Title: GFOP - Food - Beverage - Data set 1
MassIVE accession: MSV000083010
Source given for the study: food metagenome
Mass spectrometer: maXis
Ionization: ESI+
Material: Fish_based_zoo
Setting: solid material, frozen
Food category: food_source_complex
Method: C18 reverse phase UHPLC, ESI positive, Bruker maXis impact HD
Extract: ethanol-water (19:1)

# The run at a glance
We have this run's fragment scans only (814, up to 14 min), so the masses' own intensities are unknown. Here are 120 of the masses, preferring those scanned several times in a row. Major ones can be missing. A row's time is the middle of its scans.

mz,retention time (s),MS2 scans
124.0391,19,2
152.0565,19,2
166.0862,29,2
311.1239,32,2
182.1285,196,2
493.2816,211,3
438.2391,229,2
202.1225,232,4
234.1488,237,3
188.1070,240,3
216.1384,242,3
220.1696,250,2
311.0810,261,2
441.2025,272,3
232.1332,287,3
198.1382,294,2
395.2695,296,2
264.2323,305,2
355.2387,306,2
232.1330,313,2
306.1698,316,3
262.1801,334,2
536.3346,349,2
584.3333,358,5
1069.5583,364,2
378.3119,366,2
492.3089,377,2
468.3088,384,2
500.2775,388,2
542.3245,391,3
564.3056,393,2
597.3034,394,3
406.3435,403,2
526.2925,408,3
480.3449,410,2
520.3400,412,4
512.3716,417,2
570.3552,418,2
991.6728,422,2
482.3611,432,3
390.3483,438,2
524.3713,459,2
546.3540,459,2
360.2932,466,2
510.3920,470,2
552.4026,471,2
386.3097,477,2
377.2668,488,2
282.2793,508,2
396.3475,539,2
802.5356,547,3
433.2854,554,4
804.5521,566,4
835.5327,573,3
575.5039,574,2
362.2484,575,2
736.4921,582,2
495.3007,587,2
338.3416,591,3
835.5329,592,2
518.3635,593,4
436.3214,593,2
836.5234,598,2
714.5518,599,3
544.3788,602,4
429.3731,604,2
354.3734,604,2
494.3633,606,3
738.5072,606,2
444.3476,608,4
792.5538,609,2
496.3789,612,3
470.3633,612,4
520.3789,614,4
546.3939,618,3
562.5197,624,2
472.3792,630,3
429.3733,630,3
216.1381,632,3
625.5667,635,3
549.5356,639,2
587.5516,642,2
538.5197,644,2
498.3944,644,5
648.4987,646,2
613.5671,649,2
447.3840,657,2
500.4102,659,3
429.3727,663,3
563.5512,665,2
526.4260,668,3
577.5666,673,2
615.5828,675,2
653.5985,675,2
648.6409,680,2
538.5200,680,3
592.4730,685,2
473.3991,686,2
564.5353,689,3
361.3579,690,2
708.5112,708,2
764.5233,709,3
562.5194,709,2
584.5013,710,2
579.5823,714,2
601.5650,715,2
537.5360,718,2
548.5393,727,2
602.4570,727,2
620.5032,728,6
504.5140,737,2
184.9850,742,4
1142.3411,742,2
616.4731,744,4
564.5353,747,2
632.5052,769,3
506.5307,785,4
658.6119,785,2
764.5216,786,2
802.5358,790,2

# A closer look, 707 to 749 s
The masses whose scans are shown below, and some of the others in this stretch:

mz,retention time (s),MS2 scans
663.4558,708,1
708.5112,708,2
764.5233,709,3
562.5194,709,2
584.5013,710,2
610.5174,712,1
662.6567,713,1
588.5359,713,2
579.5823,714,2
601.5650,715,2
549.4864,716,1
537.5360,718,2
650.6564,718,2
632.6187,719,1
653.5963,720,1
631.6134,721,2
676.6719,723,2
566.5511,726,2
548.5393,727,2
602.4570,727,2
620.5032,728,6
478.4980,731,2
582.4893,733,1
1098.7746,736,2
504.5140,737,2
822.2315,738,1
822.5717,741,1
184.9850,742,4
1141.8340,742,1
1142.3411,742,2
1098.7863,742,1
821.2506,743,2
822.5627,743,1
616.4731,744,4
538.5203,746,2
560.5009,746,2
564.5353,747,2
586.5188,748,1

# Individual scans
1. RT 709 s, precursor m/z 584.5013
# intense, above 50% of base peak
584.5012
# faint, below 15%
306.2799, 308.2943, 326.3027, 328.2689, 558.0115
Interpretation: Best ion formula, uncertain: C36H67NNaO3+. Another ion of the same compound would help confirm this.
Assigned peaks: m/z 306.2799 C20H36NO+ | m/z 308.2943 C20H38NO+ | m/z 584.5012 precursor

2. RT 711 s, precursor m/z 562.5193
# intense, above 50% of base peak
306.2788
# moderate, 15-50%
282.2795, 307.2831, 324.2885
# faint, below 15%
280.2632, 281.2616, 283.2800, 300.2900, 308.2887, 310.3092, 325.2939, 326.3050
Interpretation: C36H68NO3+; most likely C36H67NO3 as [M+H]+. No structure assigned.
Chance of each structure for C36H67NO3 [M+H]+: CCCCCC=CCC=CCCCCCCCC(=O)NCCOC(=O)CCCCCCCCCCCCCCC (in silico) (15%) | 2-(hexadecanoylamino)ethyl (9Z,12Z)-octadeca-9,12-dienoate, CCCCCC=CCC=CCCCCCCCC(=O)OCCNC(=O)CCCCCCCCCCCCCCC (3%) | something else (82%)
Assigned peaks: m/z 280.2632 C18H34NO+ | m/z 282.2795 C18H36NO+ | m/z 300.2900 C18H38NO2+ | m/z 306.2788 C20H36NO+ | m/z 324.2885 C20H38NO2+ | m/z 326.3050 C20H40NO2+

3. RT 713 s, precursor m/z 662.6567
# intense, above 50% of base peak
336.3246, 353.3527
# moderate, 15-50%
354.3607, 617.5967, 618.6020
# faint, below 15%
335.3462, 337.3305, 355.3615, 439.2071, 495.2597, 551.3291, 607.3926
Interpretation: Best ion formula, uncertain: C42H84N3O2+.
Assigned peaks: m/z 336.3246 C22H42NO+ | m/z 353.3527 C22H45N2O+ | m/z 617.5967 C40H77N2O2+ (loss of C2H7N)

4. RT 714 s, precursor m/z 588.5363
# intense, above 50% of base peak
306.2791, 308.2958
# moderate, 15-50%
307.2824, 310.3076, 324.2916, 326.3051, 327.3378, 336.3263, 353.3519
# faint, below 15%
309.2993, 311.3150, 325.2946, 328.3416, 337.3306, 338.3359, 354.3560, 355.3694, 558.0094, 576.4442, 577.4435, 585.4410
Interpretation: C38H70NO3+; most likely C38H69NO3 as [M+H]+. No structure assigned. This scan alone may not settle the call.
Chance of each structure for C38H69NO3 [M+H]+: CCCCCC=CCC=CCCCCCCCC(=O)NCCOC(=O)CCCCCCCC=CCCCCCCCC (in silico) (17%) | something else (83%)
Assigned peaks: m/z 306.2791 C20H36NO+ | m/z 308.2958 C20H38NO+ | m/z 326.3051 C20H40NO2+ | m/z 336.3263 C22H42NO+

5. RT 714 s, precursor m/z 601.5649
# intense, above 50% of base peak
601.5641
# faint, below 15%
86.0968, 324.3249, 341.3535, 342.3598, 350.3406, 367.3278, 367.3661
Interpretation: C37H74N2NaO2+; most likely C37H74N2O2 as [M+Na]+. No structure assigned. Another ion of the same compound would help confirm this.
Assigned peaks: m/z 86.0968 C5H12N+ | m/z 324.3249 C21H42NO+ | m/z 341.3535 C21H45N2O+ | m/z 350.3406 C23H44NO+ | m/z 367.3278 C20H44N2NaO2+ | m/z 601.5641 precursor

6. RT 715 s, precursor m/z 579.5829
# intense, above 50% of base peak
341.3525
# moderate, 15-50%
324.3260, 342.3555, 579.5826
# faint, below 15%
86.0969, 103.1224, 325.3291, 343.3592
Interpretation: Elutes with scan 5, and together they fit one molecule, C37H74N2O2, as [M+Na]+ there and [M+H]+ here. So this ion is probably C37H75N2O2+.
Chance of each structure for C37H74N2O2 [M+H]+: CCCCCCCCCCCCCCCC(=O)NCCCCCNC(=O)CCCCCCCCCCCCCCC (in silico) (19%) | something else (81%)
Assigned peaks: m/z 86.0969 C5H12N+ | m/z 324.3260 C21H42NO+ | m/z 341.3525 C21H45N2O+ | m/z 579.5826 precursor

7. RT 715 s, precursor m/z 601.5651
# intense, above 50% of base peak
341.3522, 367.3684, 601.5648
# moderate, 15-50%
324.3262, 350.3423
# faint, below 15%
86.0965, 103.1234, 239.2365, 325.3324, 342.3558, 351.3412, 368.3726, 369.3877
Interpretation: C37H74N2NaO2+; most likely C37H74N2O2 as [M+Na]+. No structure assigned. Another ion of the same compound would help confirm this.
Assigned peaks: m/z 86.0965 C5H12N+ | m/z 324.3262 C21H42NO+ | m/z 341.3522 C21H45N2O+ | m/z 350.3423 C23H44NO+ | m/z 367.3684 C23H47N2O+ | m/z 601.5648 precursor

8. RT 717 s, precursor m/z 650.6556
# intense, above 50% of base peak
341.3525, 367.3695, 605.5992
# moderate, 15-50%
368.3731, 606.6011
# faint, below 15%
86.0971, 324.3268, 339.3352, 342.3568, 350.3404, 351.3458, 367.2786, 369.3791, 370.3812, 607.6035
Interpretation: Small ions: 86.0971 C5H12N+. Candidate ion formulas, none certain: C41H84N3O2+ 0.27.

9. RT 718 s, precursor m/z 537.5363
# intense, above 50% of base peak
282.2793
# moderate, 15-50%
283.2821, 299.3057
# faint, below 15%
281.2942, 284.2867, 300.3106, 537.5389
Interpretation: Tentatively N-[2-(hexadecanoylamino)ethyl]hexadecanamide, CCCCCCCCCCCCCCCC(=O)NCCNC(=O)CCCCCCCCCCCCCCC or a related isomer (C34H68N2O2, [M+H]+).
Assigned peaks: m/z 281.2942 C18H37N2+ | m/z 282.2793 C18H36NO+ | m/z 299.3057 C18H39N2O+ | m/z 537.5389 precursor

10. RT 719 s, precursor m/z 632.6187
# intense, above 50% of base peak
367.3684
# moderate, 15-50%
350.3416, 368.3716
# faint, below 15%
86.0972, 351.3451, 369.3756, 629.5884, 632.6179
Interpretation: Tentatively N-[5-[[(Z)-octadec-9-enoyl]amino]pentyl]octadec-9-enamide, CCCCCCCCC=CCCCCCCCC(=O)NCCCCCNC(=O)CCCCCCCC=CCCCCCCCC or a related isomer (C41H78N2O2, [M+H]+). The selected precursor is its M+1 isotope peak.

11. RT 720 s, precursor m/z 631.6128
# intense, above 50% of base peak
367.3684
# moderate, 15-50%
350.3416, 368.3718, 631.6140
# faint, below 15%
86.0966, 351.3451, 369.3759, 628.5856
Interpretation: Tentatively N-[5-[[(Z)-octadec-9-enoyl]amino]pentyl]octadec-9-enamide, CCCCCCCCC=CCCCCCCCC(=O)NCCCCCNC(=O)CCCCCCCC=CCCCCCCCC or a related isomer (C41H78N2O2, [M+H]+). Likely class: Fatty Acyls.
Assigned peaks: m/z 86.0966 C5H12N+ | m/z 350.3416 C23H44NO+ | m/z 367.3684 C23H47N2O+ | m/z 631.6140 precursor

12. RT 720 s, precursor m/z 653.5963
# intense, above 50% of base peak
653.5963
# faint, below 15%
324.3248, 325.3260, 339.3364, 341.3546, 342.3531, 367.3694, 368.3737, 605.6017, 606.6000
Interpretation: Appears at about the same time as scan 11, and together they fit one molecule, C41H78N2O2, as [M+H]+ there and [M+Na]+ here. So this ion is probably C41H78N2NaO2+.

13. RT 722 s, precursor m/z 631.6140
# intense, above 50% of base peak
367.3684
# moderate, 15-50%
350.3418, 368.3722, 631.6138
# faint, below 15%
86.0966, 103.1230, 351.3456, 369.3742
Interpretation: Tentatively N-[5-[[(Z)-octadec-9-enoyl]amino]pentyl]octadec-9-enamide, CCCCCCCCC=CCCCCCCCC(=O)NCCCCCNC(=O)CCCCCCCC=CCCCCCCCC or a related isomer (C41H78N2O2, [M+H]+).
Assigned peaks: m/z 86.0966 C5H12N+ | m/z 350.3418 C23H44NO+ | m/z 367.3684 C23H47N2O+ | m/z 631.6138 precursor

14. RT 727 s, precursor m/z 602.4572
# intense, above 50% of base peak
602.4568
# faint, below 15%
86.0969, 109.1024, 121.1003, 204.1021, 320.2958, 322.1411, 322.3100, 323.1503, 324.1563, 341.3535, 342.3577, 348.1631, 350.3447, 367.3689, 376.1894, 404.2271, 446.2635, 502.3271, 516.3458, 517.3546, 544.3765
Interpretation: Small ions: 86.0969 C5H12N+. Possible markers: 86.0969 (leucine or isoleucine immonium).

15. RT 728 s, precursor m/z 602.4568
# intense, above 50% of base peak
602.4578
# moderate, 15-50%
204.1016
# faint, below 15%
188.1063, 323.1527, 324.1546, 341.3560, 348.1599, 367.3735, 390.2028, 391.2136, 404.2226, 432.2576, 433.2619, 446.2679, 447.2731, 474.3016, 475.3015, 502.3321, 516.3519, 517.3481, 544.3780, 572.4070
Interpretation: Candidate ion formulas, none certain: C40H60NO3+ 0.51. If C40H60NO3+: fragment formulas: 544.3780 C36H50NO3+, 502.3321 C33H44NO3+, 474.3016 C31H40NO3+, 446.2679 C29H36NO3+, 404.2226 C26H30NO3+, 348.1599 C22H22NO3+, 204.1016 C12H14NO2+, 188.1063 C12H14NO+.

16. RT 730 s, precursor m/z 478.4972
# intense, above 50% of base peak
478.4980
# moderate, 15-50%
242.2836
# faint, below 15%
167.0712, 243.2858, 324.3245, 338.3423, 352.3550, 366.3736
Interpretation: Tentatively N-tetradecyloctadec-9-enamide, CCCCCCCCC=CCCCCCCCC(=O)NCCCCCCCCCCCCCC or a related isomer (C32H63NO, [M+H]+).
Chance of each structure for C32H63NO [M+H]+: N-tetradecyloctadec-9-enamide, CCCCCCCCC=CCCCCCCCC(=O)NCCCCCCCCCCCCCC (22%) | N-[(Z)-hexadec-9-enyl]hexadecanamide, CCCCCCC=CCCCCCCCCNC(=O)CCCCCCCCCCCCCCC (8%) | N-[(Z)-octadec-9-enyl]tetradecanamide, CCCCCCCCC=CCCCCCCCCNC(=O)CCCCCCCCCCCCC (7%) | N-octadec-14-enyltetradecanamide, CCCC=CCCCCCCCCCCCCCNC(=O)CCCCCCCCCCCCC (6%) | N-octadec-4-enyltetradecanamide, CCCCCCCCCCCCCC=CCCCNC(=O)CCCCCCCCCCCCC (5%) | something else (52%)
Assigned peaks: m/z 242.2836 C16H36N+ | m/z 338.3423 C22H44NO+ (loss of C10H20) | m/z 366.3736 C24H48NO+ (loss of C8H16) | m/z 478.4980 precursor

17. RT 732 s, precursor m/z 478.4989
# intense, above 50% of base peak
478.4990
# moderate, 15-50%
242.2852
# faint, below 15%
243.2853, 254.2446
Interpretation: Best ion formula, uncertain: C32H64NO+.

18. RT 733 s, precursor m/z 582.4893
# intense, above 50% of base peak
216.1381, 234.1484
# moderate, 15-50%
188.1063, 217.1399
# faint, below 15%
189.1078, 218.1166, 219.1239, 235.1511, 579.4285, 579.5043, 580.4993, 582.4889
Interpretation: Candidate ion formulas, none certain: C38H64NO3+ 0.70. If C38H64NO3+: assigned ions: 234.1484 C14H20NO2+, 218.1166 C13H16NO2+, 216.1381 C14H18NO+, 188.1063 C12H14NO+.

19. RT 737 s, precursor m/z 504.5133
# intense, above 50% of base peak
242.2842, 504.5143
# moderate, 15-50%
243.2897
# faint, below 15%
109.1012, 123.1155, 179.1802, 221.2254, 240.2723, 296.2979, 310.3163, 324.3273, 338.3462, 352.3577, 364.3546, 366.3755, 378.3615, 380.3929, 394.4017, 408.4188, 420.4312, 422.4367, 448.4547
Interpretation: C34H66NO+; most likely C34H65NO as [M+H]+. No structure assigned.
Chance of each structure for C34H65NO [M+H]+: N-hexadecyloctadeca-9,12-dienamide, CCCCCC=CCC=CCCCCCCCC(=O)NCCCCCCCCCCCCCCCC (48%) | something else (52%)
Assigned peaks: m/z 109.1012 C8H13+ | m/z 179.1802 C13H23+ | m/z 242.2842 C16H36N+ | m/z 324.3273 C21H42NO+ (loss of C13H24) | m/z 352.3577 C23H46NO+ (loss of C11H20) | m/z 408.4188 C27H54NO+ (loss of C7H12) | m/z 422.4367 C28H56NO+ (loss of C6H10) | m/z 504.5143 precursor

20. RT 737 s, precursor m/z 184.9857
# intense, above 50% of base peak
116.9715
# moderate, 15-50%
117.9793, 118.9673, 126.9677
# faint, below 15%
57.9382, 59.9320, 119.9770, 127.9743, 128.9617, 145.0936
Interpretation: Likely inorganic or metal-containing ion.

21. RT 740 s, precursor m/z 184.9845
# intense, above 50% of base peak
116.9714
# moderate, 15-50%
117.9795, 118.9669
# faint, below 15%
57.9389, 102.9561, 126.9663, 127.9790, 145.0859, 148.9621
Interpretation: Likely inorganic or metal-containing ion.

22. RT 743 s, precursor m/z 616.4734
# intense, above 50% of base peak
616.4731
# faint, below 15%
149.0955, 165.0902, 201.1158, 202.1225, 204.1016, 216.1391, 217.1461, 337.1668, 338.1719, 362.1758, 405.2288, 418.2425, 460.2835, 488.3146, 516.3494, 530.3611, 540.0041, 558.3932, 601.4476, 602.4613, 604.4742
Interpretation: Candidate ion formulas, none certain: C41H62NO3+ 0.38.

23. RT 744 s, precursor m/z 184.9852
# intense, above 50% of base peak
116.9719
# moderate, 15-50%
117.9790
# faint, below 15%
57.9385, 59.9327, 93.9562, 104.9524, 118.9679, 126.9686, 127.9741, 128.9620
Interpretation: Likely inorganic or metal-containing ion.

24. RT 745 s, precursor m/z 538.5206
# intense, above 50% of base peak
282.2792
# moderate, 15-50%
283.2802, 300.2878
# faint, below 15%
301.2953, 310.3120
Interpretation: Candidate ion formulas, none certain: C34H68NO3+ 0.64. The first would be C34H67NO3 as [M+H]+.

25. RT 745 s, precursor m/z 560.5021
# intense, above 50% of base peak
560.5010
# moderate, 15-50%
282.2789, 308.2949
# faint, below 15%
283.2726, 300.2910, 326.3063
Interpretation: Best ion formula, uncertain: C36H66NO3+. This scan alone may not settle the call.
Assigned peaks: m/z 282.2789 C18H36NO+ | m/z 308.2949 C20H38NO+ | m/z 326.3063 C20H40NO2+ | m/z 560.5010 precursor

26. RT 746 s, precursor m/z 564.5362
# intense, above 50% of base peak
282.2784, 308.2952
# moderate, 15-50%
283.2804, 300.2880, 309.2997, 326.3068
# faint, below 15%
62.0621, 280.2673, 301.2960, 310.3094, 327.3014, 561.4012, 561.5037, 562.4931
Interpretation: C36H70NO3+; most likely C36H69NO3 as [M+H]+. No structure assigned.
Chance of each structure for C36H69NO3 [M+H]+: N-hexadecanoyl-N-(2-hydroxyethyl)octadec-9-enamide, CCCCCCCCC=CCCCCCCCC(=O)N(CCO)C(=O)CCCCCCCCCCCCCCC (19%) | CCCCCCCCC=CCCCCCCCC(=O)NCCOC(=O)CCCCCCCCCCCCCCC (in silico) (10%) | CCCCCCCCC=CCCCCCCCC(=O)OCCNC(=O)CCCCCCCCCCCCCCC (in silico) (7%) | something else (64%)
Assigned peaks: m/z 282.2784 C18H36NO+ | m/z 308.2952 C20H38NO+ | m/z 310.3094 C20H40NO+

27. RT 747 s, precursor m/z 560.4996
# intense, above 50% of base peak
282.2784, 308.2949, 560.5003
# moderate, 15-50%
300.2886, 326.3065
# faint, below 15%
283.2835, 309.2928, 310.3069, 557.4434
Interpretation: C34H67NNaO3+; most likely C34H67NO3 as [M+Na]+. No structure assigned. Another ion of the same compound would help confirm this.
Assigned peaks: m/z 282.2784 C18H36NO+ | m/z 300.2886 C18H38NO2+ | m/z 308.2949 C20H38NO+ | m/z 326.3065 C20H40NO2+ | m/z 560.5003 precursor

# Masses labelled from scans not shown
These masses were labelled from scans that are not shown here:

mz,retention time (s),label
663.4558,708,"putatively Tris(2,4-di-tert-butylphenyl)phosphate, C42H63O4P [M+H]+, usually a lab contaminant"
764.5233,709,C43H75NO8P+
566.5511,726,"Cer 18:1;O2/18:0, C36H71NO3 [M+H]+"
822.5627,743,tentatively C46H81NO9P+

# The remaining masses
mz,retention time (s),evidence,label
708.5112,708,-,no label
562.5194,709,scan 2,probably C36H67NO3 [M+H]+
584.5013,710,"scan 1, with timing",probably [M+Na]+ of the molecule that gives 562.5194 (C36H67NO3)
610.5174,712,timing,probably [M+Na]+ of the molecule that gives 588.5359 (C38H69NO3)
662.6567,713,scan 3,tentatively C42H84N3O2+
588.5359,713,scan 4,probably C38H69NO3 [M+H]+
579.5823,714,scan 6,probably C37H74N2O2 [M+H]+
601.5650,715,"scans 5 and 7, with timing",probably [M+Na]+ of the molecule that gives 579.5823 (C37H74N2O2)
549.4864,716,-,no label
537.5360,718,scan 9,"tentatively N-[2-(hexadecanoylamino)ethyl]hexadecanamide or an isomer, C34H68N2O2 [M+H]+, usually a lab contaminant"
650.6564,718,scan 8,no label
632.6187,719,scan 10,perhaps an isotope peak of C41H79N2O2+
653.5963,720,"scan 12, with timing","probably [M+Na]+ of the molecule that gives 631.6134 (C41H78N2O2), usually a lab contaminant"
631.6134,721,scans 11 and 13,"tentatively N-[5-[[(Z)-octadec-9-enoyl]amino]pentyl]octadec-9-enamide or an isomer, C41H78N2O2 [M+H]+, usually a lab contaminant"
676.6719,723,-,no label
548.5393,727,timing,probably [M+H-H2O]+ of the molecule that gives 566.5511 (Cer 18:1;O2/18:0)
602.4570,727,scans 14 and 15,no label
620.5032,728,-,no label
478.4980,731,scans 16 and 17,"tentatively N-tetradecyloctadec-9-enamide or an isomer, C32H63NO [M+H]+"
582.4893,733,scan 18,no label
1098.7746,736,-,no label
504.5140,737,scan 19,probably C34H65NO [M+H]+
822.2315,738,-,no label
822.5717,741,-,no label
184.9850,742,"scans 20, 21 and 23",probably an inorganic or metal-containing ion
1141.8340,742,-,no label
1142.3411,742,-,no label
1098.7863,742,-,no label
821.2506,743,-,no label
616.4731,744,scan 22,no label
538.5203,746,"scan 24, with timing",probably [M+H]+ of the molecule that gives 560.5009 (C34H67NO3)
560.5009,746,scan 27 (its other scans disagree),probably C34H67NO3 [M+Na]+
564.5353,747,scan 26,probably C36H69NO3 [M+H]+
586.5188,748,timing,probably [M+Na]+ of the molecule that gives 564.5353 (C36H69NO3)

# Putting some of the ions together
- At 709 s, 2 masses probably come from one molecule, C36H67NO3: 562.5194 [M+H]+ and 584.5013 [M+Na]+.
- At 713 s, 2 masses probably come from one molecule, C38H69NO3: 588.5359 [M+H]+ and 610.5174 [M+Na]+.
- At 714 s, 2 masses probably come from one molecule, C37H74N2O2: 579.5823 [M+H]+ and 601.5650 [M+Na]+.
- At 721 s, 2 masses probably come from one molecule, tentatively N-[5-[[(Z)-octadec-9-enoyl]amino]pentyl]octadec-9-enamide or an isomer (C41H78N2O2), usually a lab contaminant: 631.6134 [M+H]+ and 653.5963 [M+Na]+.
- At 726 s, 2 masses probably come from one molecule, Cer 18:1;O2/18:0 (C36H71NO3): 566.5511 [M+H]+ and 548.5393 [M+H-H2O]+.
- At 746 s, 2 masses probably come from one molecule, C34H67NO3: 560.5009 [M+Na]+ and 538.5203 [M+H]+.
- At 747 s, 2 masses probably come from one molecule, C36H69NO3: 564.5353 [M+H]+ and 586.5188 [M+Na]+.